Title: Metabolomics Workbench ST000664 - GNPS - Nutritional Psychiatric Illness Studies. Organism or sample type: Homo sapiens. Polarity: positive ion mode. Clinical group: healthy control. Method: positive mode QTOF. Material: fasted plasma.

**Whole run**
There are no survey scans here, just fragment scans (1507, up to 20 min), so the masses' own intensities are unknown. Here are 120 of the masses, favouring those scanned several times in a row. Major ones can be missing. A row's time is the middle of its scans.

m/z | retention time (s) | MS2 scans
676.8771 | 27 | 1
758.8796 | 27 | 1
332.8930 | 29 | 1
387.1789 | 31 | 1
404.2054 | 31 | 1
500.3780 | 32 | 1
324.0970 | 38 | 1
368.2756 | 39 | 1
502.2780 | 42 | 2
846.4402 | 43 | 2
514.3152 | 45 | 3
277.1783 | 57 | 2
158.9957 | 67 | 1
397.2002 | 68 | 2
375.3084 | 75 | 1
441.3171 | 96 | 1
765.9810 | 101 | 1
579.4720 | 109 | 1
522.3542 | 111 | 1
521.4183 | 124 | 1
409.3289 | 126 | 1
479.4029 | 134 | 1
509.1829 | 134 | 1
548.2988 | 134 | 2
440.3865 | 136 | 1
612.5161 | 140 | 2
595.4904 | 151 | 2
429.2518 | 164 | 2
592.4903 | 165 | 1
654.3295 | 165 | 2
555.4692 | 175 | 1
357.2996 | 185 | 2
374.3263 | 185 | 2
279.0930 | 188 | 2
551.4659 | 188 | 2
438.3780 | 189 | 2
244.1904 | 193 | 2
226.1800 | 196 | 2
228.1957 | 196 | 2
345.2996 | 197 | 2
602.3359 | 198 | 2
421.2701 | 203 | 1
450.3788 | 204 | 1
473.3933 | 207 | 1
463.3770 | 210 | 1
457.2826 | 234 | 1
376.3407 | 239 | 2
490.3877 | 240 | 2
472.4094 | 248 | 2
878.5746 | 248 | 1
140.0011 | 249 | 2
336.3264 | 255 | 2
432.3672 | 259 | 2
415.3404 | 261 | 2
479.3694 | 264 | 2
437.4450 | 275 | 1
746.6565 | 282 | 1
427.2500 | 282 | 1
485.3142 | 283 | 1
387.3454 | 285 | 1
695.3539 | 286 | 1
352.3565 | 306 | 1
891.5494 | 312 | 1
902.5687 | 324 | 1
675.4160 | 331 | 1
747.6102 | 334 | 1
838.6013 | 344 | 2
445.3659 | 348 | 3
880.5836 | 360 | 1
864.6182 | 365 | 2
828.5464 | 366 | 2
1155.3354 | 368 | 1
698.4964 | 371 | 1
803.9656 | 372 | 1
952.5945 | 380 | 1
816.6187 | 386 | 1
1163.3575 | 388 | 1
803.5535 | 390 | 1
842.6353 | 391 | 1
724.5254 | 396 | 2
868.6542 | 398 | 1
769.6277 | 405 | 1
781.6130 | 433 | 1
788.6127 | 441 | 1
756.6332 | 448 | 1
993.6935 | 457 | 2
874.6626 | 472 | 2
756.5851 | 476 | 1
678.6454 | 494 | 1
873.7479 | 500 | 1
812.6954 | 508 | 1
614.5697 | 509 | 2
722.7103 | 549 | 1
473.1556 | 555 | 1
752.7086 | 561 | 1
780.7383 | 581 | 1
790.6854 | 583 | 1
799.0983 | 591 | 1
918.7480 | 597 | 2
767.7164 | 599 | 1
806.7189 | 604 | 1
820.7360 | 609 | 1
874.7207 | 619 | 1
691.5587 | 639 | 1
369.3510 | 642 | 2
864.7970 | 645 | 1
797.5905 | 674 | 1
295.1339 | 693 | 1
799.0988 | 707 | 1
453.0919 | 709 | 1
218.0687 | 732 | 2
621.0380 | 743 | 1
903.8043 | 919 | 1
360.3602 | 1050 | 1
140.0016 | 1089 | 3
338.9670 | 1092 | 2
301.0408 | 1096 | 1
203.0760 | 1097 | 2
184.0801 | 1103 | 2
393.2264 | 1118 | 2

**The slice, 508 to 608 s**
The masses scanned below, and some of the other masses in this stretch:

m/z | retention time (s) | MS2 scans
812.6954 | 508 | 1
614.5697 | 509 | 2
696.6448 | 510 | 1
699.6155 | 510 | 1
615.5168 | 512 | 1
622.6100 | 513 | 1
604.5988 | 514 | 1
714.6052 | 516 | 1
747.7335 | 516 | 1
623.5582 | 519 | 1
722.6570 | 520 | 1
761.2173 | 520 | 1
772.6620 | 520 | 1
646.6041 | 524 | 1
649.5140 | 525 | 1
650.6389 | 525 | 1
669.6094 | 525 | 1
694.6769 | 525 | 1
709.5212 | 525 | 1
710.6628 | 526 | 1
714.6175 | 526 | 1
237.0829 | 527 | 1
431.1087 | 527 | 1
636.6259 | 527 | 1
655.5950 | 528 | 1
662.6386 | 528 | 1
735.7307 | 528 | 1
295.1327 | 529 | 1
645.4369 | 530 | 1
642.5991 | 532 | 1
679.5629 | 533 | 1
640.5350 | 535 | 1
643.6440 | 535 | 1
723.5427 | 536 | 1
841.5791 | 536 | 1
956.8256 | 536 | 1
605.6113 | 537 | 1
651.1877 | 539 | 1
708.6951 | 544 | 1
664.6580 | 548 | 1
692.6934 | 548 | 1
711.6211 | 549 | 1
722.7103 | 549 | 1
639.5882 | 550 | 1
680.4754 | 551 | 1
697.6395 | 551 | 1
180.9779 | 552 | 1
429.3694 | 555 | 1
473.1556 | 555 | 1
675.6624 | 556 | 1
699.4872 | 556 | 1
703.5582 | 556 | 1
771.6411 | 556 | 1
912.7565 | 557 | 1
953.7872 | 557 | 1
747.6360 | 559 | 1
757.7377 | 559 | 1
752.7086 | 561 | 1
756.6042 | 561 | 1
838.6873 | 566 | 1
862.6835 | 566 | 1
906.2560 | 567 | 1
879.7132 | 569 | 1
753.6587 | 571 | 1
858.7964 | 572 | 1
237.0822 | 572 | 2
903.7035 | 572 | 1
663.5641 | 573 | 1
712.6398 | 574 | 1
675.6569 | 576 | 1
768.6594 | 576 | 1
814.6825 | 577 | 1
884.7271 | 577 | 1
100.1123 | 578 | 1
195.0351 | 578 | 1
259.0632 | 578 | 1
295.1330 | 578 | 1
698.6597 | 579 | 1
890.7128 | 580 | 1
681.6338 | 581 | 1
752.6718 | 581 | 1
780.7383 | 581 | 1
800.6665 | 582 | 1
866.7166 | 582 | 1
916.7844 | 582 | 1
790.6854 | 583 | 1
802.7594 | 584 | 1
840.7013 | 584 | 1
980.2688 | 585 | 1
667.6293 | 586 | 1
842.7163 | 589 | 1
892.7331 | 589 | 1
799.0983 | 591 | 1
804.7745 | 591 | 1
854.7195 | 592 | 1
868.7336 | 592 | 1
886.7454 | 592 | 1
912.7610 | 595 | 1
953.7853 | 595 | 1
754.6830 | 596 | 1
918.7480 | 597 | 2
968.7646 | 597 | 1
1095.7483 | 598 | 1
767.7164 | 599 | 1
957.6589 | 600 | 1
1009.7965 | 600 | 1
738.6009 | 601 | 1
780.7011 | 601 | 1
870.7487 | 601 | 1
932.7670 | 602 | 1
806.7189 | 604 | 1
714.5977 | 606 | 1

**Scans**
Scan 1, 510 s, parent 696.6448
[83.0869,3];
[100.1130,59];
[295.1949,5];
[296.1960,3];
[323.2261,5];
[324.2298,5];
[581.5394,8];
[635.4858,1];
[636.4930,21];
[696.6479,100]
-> Ion formula probably C43H86NO5+. Confidence 0.64.
Annotated peaks:
  m/z 696.6479 C43H86NO5+ (precursor)
  m/z 100.1130 C6H14N+
  m/z 83.0869 C6H11+
Candidates for C43H85NO5 [M+H]+, with the chance of each:
  CC(C)CCC(COC(=O)CCCCCCCC(CCCCCCCC(=O)OCC(CCC(C)C)C(C)C)OCCCCN(C)C)C(C)C (0.12)
  CCCCCCCCCCCCCCCCCC(=O)OCC(COCCN(CC)CC)OC(=O)CCCCCCCCCCCCCCC (in silico) (0.04)
  not listed (0.84)

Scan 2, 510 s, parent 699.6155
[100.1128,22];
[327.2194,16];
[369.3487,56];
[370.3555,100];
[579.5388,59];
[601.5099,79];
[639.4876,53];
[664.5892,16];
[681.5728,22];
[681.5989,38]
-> Low-mass fragments fit 100.1128 C6H14N+.

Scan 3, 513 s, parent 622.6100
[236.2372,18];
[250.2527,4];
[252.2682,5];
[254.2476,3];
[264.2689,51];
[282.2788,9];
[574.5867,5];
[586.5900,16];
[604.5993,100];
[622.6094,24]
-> Fragments are those of a ceramide. Mass fits Cer 40:1;O2, C40H79NO3, as [M+H]+. Sum composition; the individual chains are not resolved.
Annotated peaks:
  m/z 622.6094 C40H80NO3+ (precursor)
  m/z 604.5993 C40H78NO2+ (loss of H2O)
  m/z 586.5900 C40H76NO+ (loss of 2 H2O)
  m/z 282.2788 C18H36NO+
  m/z 264.2689 C18H34N+
  m/z 252.2682 C17H34N+
  m/z 236.2372 C16H30N+

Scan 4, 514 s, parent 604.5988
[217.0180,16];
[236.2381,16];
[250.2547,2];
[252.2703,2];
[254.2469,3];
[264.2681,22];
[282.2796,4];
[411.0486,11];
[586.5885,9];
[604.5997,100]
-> Comes out with scan 3, and together they fit one molecule, C40H79NO3, as [M+H]+ there and [M+H-H2O]+ here. So this ion is probably C40H78NO2+.
Annotated peaks:
  m/z 604.5997 C40H78NO2+ (precursor)
  m/z 586.5885 C40H76NO+ (loss of H2O)
  m/z 282.2796 C18H36NO+
  m/z 264.2681 C18H34N+
  m/z 254.2469 C16H32NO+
  m/z 252.2703 C17H34N+
  m/z 250.2547 C17H32N+
  m/z 236.2381 C16H30N+

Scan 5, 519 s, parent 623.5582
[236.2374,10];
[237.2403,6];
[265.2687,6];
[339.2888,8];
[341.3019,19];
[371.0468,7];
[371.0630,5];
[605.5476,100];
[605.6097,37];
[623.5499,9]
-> Ion C39H75O5+, likely [M+H]+ of C39H74O5; structure open. Confidence 0.97. Class: Glycerolipids.
Annotated peaks:
  m/z 605.5476 C39H73O4+ (loss of H2O)
  m/z 339.2888 C21H39O3+

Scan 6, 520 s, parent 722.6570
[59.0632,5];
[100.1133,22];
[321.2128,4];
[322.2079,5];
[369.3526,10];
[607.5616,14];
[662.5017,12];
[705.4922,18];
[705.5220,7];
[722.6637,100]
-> Low-mass fragments fit 100.1133 C6H14N+.

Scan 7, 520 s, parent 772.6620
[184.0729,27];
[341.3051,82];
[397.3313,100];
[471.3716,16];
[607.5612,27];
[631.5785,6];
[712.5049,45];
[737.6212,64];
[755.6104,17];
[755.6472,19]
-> Ion C45H90NO8+, likely [M+NH4]+ of C45H86O8; structure open. Confidence 0.93. Class: Glycerolipids.
Annotated peaks:
  m/z 471.3716 C27H51O6+
  m/z 397.3313 C24H45O4+
  m/z 341.3051 C21H41O3+

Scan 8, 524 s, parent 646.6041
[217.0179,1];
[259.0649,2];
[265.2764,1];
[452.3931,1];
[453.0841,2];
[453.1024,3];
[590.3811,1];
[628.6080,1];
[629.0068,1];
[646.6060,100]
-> Ion formula probably C40H81NNaO3+. Another ion of the same compound would help confirm this.

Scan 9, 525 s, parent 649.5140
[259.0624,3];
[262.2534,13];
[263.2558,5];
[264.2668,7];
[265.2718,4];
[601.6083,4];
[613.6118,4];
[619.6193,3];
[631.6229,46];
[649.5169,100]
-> Ion formula probably C38H74KO5+. Another ion of the same compound would help confirm this.

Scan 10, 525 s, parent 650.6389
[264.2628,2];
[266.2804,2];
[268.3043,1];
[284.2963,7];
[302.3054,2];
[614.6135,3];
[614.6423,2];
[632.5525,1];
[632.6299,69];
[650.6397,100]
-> Tentatively the lipid Cer 42:1;O2 (C42H83NO3, [M+H]+). Confidence 0.65.
Annotated peaks:
  m/z 650.6397 C42H84NO3+ (precursor)
  m/z 632.6299 C42H82NO2+ (loss of H2O)
  m/z 284.2963 C18H38NO+

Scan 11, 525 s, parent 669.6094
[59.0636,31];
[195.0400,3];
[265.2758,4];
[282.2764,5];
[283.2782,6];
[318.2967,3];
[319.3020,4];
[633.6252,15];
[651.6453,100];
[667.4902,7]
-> Ion formula C40H81N2O5+; adduct and structure open. Another ion of the same compound would help confirm this.

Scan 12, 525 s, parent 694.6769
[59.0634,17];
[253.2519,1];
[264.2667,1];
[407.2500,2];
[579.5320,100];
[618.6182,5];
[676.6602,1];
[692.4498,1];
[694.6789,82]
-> Likely inorganic or metal-containing ion. Confidence 0.80.

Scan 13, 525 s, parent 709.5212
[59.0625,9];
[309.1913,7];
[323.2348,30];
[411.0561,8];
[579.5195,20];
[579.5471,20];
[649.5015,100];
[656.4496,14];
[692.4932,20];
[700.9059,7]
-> Precursor loses C2H4O2 to 649.5015. Formula candidates: C42H69N4O5+ 0.10.

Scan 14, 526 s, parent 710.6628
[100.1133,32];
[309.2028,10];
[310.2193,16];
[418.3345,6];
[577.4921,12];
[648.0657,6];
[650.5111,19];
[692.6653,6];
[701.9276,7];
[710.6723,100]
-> Ion formula probably C44H88NO5+.

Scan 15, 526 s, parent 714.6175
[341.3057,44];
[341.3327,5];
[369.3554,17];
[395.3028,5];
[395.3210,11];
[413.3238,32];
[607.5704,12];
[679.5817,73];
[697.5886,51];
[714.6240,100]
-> Ion formula probably C42H84NO7+. This scan alone may not settle the call.

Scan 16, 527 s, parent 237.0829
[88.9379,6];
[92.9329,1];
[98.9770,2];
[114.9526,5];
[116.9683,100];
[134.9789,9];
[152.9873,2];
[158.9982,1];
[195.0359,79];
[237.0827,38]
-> Likely inorganic or metal-containing ion. Confidence 0.93.

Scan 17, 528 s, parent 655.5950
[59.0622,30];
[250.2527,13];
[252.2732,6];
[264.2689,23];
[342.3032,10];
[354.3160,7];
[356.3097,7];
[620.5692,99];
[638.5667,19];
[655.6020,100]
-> Ion formula probably C39H79N2O5+. Another ion of the same compound would help confirm this.

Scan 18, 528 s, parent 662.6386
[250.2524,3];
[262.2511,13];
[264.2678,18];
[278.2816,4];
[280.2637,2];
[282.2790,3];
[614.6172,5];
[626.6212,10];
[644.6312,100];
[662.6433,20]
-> Tentatively the lipid Cer 43:2;O2 (C43H83NO3, [M+H]+). Confidence 0.56.
Annotated peaks:
  m/z 662.6433 C43H84NO3+ (precursor)
  m/z 644.6312 C43H82NO2+ (loss of H2O)
  m/z 626.6212 C43H80NO+ (loss of 2 H2O)
  m/z 264.2678 C18H34N+
  m/z 262.2511 C18H32N+

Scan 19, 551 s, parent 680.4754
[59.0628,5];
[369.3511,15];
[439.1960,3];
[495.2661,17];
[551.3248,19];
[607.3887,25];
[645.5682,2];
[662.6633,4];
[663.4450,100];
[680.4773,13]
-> Ion formula C42H67NO4P+; adduct and structure open.

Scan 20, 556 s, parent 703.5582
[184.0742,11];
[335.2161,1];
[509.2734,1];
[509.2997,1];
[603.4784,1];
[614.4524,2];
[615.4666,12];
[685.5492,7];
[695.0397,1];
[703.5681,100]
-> Precursor loses H2O to 685.5492. Formula candidates: C42H75N2O6+ 0.25.

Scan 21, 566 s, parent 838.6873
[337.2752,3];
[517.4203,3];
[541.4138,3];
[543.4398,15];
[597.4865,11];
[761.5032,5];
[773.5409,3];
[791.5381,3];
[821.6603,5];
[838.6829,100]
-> The ion is best explained as C53H92NO6+.
Annotated peaks:
  m/z 838.6829 C53H92NO6+ (precursor)
  m/z 821.6603 C53H89O6+ (loss of NH3)
  m/z 597.4865 C39H65O4+
  m/z 543.4398 C35H59O4+
  m/z 337.2752 C21H37O3+

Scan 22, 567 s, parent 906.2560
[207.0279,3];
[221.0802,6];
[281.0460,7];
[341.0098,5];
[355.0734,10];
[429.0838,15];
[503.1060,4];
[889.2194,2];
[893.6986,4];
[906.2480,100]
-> Likely siloxane background ion. This scan alone may not settle the call. Confidence 0.93.

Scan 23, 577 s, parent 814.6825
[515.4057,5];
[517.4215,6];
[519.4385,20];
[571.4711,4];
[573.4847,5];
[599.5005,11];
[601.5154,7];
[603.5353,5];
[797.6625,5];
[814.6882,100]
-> Ion C51H92NO6+, likely [M+NH4]+ of C51H88O6; structure open. Confidence 0.94. Class: Glycerolipids.
Annotated peaks:
  m/z 814.6882 C51H92NO6+ (precursor)
  m/z 797.6625 C51H89O6+ (loss of NH3)
  m/z 603.5353 C39H71O4+
  m/z 601.5154 C39H69O4+
  m/z 599.5005 C39H67O4+
  m/z 573.4847 C37H65O4+
  m/z 571.4711 C37H63O4+
  m/z 519.4385 C33H59O4+
  m/z 517.4215 C33H57O4+
  m/z 515.4057 C33H55O4+

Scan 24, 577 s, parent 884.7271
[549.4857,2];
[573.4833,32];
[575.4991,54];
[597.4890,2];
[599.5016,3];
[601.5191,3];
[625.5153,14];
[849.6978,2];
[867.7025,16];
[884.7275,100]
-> Ion formula probably C55H98NO7+.
Annotated peaks:
  m/z 884.7275 C55H98NO7+ (precursor)
  m/z 867.7025 C55H95O7+ (loss of NH3)
  m/z 625.5153 C41H69O4+
  m/z 601.5191 C39H69O4+
  m/z 599.5016 C39H67O4+
  m/z 575.4991 C37H67O4+

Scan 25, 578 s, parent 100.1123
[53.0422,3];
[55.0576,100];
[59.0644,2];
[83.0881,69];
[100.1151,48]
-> Ion formula C6H14N+; adduct and structure open.

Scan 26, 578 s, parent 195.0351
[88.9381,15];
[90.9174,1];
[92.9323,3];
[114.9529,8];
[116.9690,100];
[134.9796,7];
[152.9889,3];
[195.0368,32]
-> Likely inorganic or metal-containing ion. Confidence 0.80.

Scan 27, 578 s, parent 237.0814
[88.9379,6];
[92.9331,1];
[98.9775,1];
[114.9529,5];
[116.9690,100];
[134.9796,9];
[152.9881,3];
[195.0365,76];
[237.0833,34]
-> Likely inorganic or metal-containing ion. Confidence 0.93.

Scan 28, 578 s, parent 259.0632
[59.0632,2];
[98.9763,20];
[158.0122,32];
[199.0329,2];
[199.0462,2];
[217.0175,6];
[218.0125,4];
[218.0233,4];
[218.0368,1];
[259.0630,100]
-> Reads as iron adduct ion (FeC13H17NO+). Confidence 0.67.

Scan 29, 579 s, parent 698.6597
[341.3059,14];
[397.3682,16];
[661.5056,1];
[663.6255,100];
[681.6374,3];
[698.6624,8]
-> Ion formula probably C43H88NO5+.
Annotated peaks:
  m/z 698.6624 C43H88NO5+ (precursor)
  m/z 663.6255 C43H83O4+ (loss of H2O + NH3)
  m/z 397.3682 C25H49O3+
  m/z 341.3059 C21H41O3+

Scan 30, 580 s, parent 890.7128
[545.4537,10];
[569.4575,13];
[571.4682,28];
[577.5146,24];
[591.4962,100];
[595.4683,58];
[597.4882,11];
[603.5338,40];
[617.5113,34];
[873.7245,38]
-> Ion formula C57H96NO6+; adduct and structure open. Confidence 0.99. Class: Glycerolipids.
Annotated peaks:
  m/z 617.5113 C39H69O5+
  m/z 603.5338 C39H71O4+
  m/z 597.4882 C39H65O4+
  m/z 595.4683 C39H63O4+
  m/z 591.4962 C37H67O5+
  m/z 571.4682 C37H63O4+
  m/z 569.4575 C37H61O4+
  m/z 545.4537 C35H61O4+

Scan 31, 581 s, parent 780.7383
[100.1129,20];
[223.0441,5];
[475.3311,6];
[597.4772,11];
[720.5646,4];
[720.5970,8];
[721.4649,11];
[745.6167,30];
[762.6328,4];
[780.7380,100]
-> Ion formula probably C49H98NO5+. This scan alone may not settle the call.

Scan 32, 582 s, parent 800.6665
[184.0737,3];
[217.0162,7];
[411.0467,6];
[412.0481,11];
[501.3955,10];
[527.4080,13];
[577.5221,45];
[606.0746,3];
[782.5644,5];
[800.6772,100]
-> Ion formula probably C50H90NO6+.
Annotated peaks:
  m/z 800.6772 C50H90NO6+ (precursor)
  m/z 577.5221 C37H69O4+
  m/z 527.4080 C34H55O4+
  m/z 501.3955 C32H53O4+

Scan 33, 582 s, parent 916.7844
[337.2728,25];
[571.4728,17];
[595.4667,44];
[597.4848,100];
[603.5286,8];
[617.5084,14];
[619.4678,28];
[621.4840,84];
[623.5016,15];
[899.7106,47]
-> Ion formula probably C57H106NO7+. This scan alone may not settle the call.

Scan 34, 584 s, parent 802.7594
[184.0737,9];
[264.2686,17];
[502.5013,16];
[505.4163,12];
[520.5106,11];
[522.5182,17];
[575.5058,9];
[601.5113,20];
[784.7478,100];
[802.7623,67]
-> Ion formula probably C52H100NO4+. This scan alone may not settle the call.

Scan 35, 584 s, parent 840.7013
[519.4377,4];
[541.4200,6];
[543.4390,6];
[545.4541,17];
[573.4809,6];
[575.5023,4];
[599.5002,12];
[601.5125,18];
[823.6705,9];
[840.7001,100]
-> Formula only (level 4): ion C53H94NO6+; adduct uncertain.
Annotated peaks:
  m/z 840.7001 C53H94NO6+ (precursor)
  m/z 599.5002 C39H67O4+
  m/z 575.5023 C37H67O4+
  m/z 545.4541 C35H61O4+
  m/z 543.4390 C35H59O4+
  m/z 519.4377 C33H59O4+

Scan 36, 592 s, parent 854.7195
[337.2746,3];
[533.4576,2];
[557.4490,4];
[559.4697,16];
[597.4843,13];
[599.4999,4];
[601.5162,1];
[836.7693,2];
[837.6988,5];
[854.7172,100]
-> Ion formula C54H96NO6+; adduct and structure open. Confidence 0.98. Class: Glycerolipids.
Annotated peaks:
  m/z 854.7172 C54H96NO6+ (precursor)
  m/z 837.6988 C54H93O6+ (loss of NH3)
  m/z 601.5162 C39H69O4+
  m/z 599.4999 C39H67O4+
  m/z 597.4843 C39H65O4+
  m/z 559.4697 C36H63O4+
  m/z 533.4576 C34H61O4+
  m/z 337.2746 C21H37O3+

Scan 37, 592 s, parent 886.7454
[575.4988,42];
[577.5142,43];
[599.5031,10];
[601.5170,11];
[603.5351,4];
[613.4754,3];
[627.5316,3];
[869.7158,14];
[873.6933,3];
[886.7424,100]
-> Ion formula C55H100NO7+; adduct and structure open.

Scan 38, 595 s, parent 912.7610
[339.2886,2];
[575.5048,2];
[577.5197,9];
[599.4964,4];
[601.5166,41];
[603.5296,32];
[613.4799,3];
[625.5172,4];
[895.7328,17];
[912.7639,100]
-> Ion formula probably C57H102NO7+.
Annotated peaks:
  m/z 912.7639 C57H102NO7+ (precursor)
  m/z 895.7328 C57H99O7+ (loss of NH3)
  m/z 625.5172 C41H69O4+
  m/z 613.4799 C39H65O5+
  m/z 601.5166 C39H69O4+
  m/z 577.5197 C37H69O4+
  m/z 575.5048 C37H67O4+
  m/z 339.2886 C21H39O3+

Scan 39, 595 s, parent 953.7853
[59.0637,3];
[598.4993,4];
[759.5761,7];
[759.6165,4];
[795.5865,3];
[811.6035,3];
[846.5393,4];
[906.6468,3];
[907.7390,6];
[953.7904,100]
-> Ion formula C59H105N2O7+; adduct and structure open. Another ion of the same compound would help confirm this. Confidence 0.95.
Annotated peaks:
  m/z 953.7904 C59H105N2O7+ (precursor)
  m/z 907.7390 C58H99O7+ (loss of CH6N2)
  m/z 759.6165 C47H83O7+

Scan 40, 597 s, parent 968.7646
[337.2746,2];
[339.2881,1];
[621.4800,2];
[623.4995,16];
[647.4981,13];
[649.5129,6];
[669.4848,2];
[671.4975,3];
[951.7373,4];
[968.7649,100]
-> Ion formula C63H102NO6+; adduct and structure open. Confidence 1.00. Class: Glycerolipids.
Annotated peaks:
  m/z 968.7649 C63H102NO6+ (precursor)
  m/z 951.7373 C63H99O6+ (loss of NH3)
  m/z 669.4848 C45H65O4+
  m/z 623.4995 C41H67O4+
  m/z 339.2881 C21H39O3+
  m/z 337.2746 C21H37O3+

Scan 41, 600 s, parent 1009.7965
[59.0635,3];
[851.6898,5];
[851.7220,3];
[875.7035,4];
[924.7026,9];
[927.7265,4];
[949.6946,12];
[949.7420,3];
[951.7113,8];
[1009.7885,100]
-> Ion formula probably C65H105N2O6+. Another ion of the same compound would help confirm this. Confidence 0.80.
Annotated peaks:
  m/z 1009.7885 C65H105N2O6+ (precursor)
  m/z 951.7113 C61H95N2O6+ (loss of C4H10)
  m/z 949.7420 C62H97N2O5+ (loss of C3H8O)
  m/z 924.7026 C60H94NO6+ (loss of C5H11N)

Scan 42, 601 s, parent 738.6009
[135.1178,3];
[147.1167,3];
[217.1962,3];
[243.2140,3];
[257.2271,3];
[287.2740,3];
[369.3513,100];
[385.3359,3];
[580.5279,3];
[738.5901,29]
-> Ion C47H80NO5+, likely [M+NH4]+ of C47H76O5; structure open. Confidence 0.90. Class: Steroids and steroid derivatives.
Annotated peaks:
  m/z 369.3513 C27H45+
Candidates for C47H76O5 [M+NH4]+, with the chance of each:
  CCCCCC(O)C=CC1C(O)CC(=O)C1CC=CCCCC(=O)OC1CCC2(C)C(=CCC3C2CCC2(C)C(C(C)CCCC(C)C)CCC32)C1 (0.14)
  not listed (0.86)

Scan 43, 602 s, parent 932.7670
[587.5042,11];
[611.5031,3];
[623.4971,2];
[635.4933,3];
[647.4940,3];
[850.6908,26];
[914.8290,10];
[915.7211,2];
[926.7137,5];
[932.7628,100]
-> Ion formula C60H102NO6+; adduct and structure open. Confidence 0.91.
Annotated peaks:
  m/z 932.7628 C60H102NO6+ (precursor)
  m/z 850.6908 C54H92NO6+ (loss of C6H10)
  m/z 611.5031 C40H67O4+
  m/z 587.5042 C38H67O4+

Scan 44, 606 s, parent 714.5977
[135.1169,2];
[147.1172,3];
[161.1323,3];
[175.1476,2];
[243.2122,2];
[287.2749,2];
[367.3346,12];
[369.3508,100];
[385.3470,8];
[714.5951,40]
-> Formula candidates: C45H80NO5+ 0.43.

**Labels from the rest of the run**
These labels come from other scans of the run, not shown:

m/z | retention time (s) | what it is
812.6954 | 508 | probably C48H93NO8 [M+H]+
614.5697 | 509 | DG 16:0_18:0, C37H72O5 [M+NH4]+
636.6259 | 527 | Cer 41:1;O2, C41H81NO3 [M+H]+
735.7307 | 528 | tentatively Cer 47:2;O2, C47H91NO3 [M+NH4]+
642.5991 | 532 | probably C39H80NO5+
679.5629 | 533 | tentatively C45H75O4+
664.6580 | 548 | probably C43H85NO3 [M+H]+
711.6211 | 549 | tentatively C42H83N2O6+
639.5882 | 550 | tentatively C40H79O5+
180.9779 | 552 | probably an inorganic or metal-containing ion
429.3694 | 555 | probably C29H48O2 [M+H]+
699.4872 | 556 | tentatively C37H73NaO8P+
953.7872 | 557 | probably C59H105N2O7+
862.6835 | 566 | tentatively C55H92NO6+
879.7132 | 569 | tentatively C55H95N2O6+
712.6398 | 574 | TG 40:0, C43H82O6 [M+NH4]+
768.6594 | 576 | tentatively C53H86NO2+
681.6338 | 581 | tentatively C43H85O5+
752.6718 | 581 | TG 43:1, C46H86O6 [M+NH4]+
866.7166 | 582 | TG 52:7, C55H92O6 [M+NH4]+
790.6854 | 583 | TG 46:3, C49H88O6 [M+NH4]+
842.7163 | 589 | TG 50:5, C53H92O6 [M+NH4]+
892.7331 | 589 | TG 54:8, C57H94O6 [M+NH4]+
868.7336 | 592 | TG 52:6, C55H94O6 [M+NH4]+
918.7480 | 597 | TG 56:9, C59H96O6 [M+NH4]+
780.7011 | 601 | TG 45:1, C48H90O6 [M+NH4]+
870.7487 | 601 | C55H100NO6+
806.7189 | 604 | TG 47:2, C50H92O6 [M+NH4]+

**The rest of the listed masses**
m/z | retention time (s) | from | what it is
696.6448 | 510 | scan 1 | tentatively C43H86NO5+
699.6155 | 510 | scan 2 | unassigned
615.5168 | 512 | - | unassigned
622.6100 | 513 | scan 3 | Cer 40:1;O2, C40H79NO3 [M+H]+
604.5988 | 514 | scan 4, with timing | probably [M+H-H2O]+ of the molecule that gives 622.6100 (Cer 40:1;O2)
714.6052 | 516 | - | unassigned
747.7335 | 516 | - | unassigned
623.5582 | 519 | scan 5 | probably C39H74O5 [M+H]+
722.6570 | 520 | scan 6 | unassigned
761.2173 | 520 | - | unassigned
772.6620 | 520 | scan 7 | probably C45H86O8 [M+NH4]+
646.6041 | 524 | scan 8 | tentatively C40H81NNaO3+
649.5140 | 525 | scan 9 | tentatively C38H74KO5+
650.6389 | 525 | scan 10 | tentatively Cer 42:1;O2, C42H83NO3 [M+H]+
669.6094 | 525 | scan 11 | probably C40H81N2O5+
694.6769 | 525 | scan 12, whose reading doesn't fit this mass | unassigned
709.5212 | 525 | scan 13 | unassigned
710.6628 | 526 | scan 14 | tentatively C44H88NO5+
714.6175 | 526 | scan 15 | tentatively C42H84NO7+
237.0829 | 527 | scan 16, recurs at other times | probably an inorganic or metal-containing ion (perhaps background, or a peak's tail)
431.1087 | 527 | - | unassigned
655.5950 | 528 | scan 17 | tentatively C39H79N2O5+
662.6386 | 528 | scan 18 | tentatively Cer 43:2;O2, C43H83NO3 [M+H]+
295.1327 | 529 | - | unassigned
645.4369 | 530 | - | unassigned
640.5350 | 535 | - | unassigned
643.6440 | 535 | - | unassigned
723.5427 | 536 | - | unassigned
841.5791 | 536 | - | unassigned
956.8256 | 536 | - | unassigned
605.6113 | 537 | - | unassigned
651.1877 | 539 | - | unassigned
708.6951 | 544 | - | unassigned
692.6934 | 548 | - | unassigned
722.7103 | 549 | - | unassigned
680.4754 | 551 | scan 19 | probably C42H67NO4P+
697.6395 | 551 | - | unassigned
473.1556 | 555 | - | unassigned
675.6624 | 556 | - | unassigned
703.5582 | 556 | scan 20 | unassigned
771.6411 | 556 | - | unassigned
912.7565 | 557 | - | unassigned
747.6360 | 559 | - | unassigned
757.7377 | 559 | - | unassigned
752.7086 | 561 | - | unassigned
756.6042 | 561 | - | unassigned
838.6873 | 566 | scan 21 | C53H92NO6+
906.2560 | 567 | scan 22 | probably a siloxane background ion
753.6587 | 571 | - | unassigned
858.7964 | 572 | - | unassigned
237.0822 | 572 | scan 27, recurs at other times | probably an inorganic or metal-containing ion (perhaps background, or a peak's tail)
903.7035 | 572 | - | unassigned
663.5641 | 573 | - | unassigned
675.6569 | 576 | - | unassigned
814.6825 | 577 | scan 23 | probably C51H88O6 [M+NH4]+
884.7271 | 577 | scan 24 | tentatively C55H98NO7+
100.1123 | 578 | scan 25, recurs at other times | probably C6H14N+ (perhaps background, or a peak's tail)
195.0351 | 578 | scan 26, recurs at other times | probably an inorganic or metal-containing ion (perhaps background, or a peak's tail)
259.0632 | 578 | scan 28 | probably an iron adduct ion
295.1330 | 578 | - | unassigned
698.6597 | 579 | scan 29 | tentatively C43H88NO5+
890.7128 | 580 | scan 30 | C57H96NO6+
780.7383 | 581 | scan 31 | tentatively C49H98NO5+
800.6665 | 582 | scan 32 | tentatively C50H90NO6+
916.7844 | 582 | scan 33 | tentatively C57H106NO7+
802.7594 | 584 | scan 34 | tentatively C52H100NO4+
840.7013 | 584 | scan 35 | C53H94NO6+
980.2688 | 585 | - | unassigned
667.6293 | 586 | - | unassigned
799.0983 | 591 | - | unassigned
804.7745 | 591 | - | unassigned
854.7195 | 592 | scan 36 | C54H96NO6+
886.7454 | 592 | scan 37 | probably C55H100NO7+
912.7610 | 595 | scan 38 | tentatively C57H102NO7+
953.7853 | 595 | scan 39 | probably C59H105N2O7+
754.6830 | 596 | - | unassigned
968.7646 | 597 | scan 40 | C63H102NO6+
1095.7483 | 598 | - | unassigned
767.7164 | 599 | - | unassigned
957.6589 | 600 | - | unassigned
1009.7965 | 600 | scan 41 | tentatively C65H105N2O6+
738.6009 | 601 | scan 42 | probably C47H76O5 [M+NH4]+
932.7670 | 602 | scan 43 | C60H102NO6+
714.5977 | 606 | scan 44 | unassigned

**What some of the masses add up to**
- At 513 s, 2 masses probably come from one molecule, Cer 40:1;O2 (C40H79NO3): 622.6100 [M+H]+ and 604.5988 [M+H-H2O]+.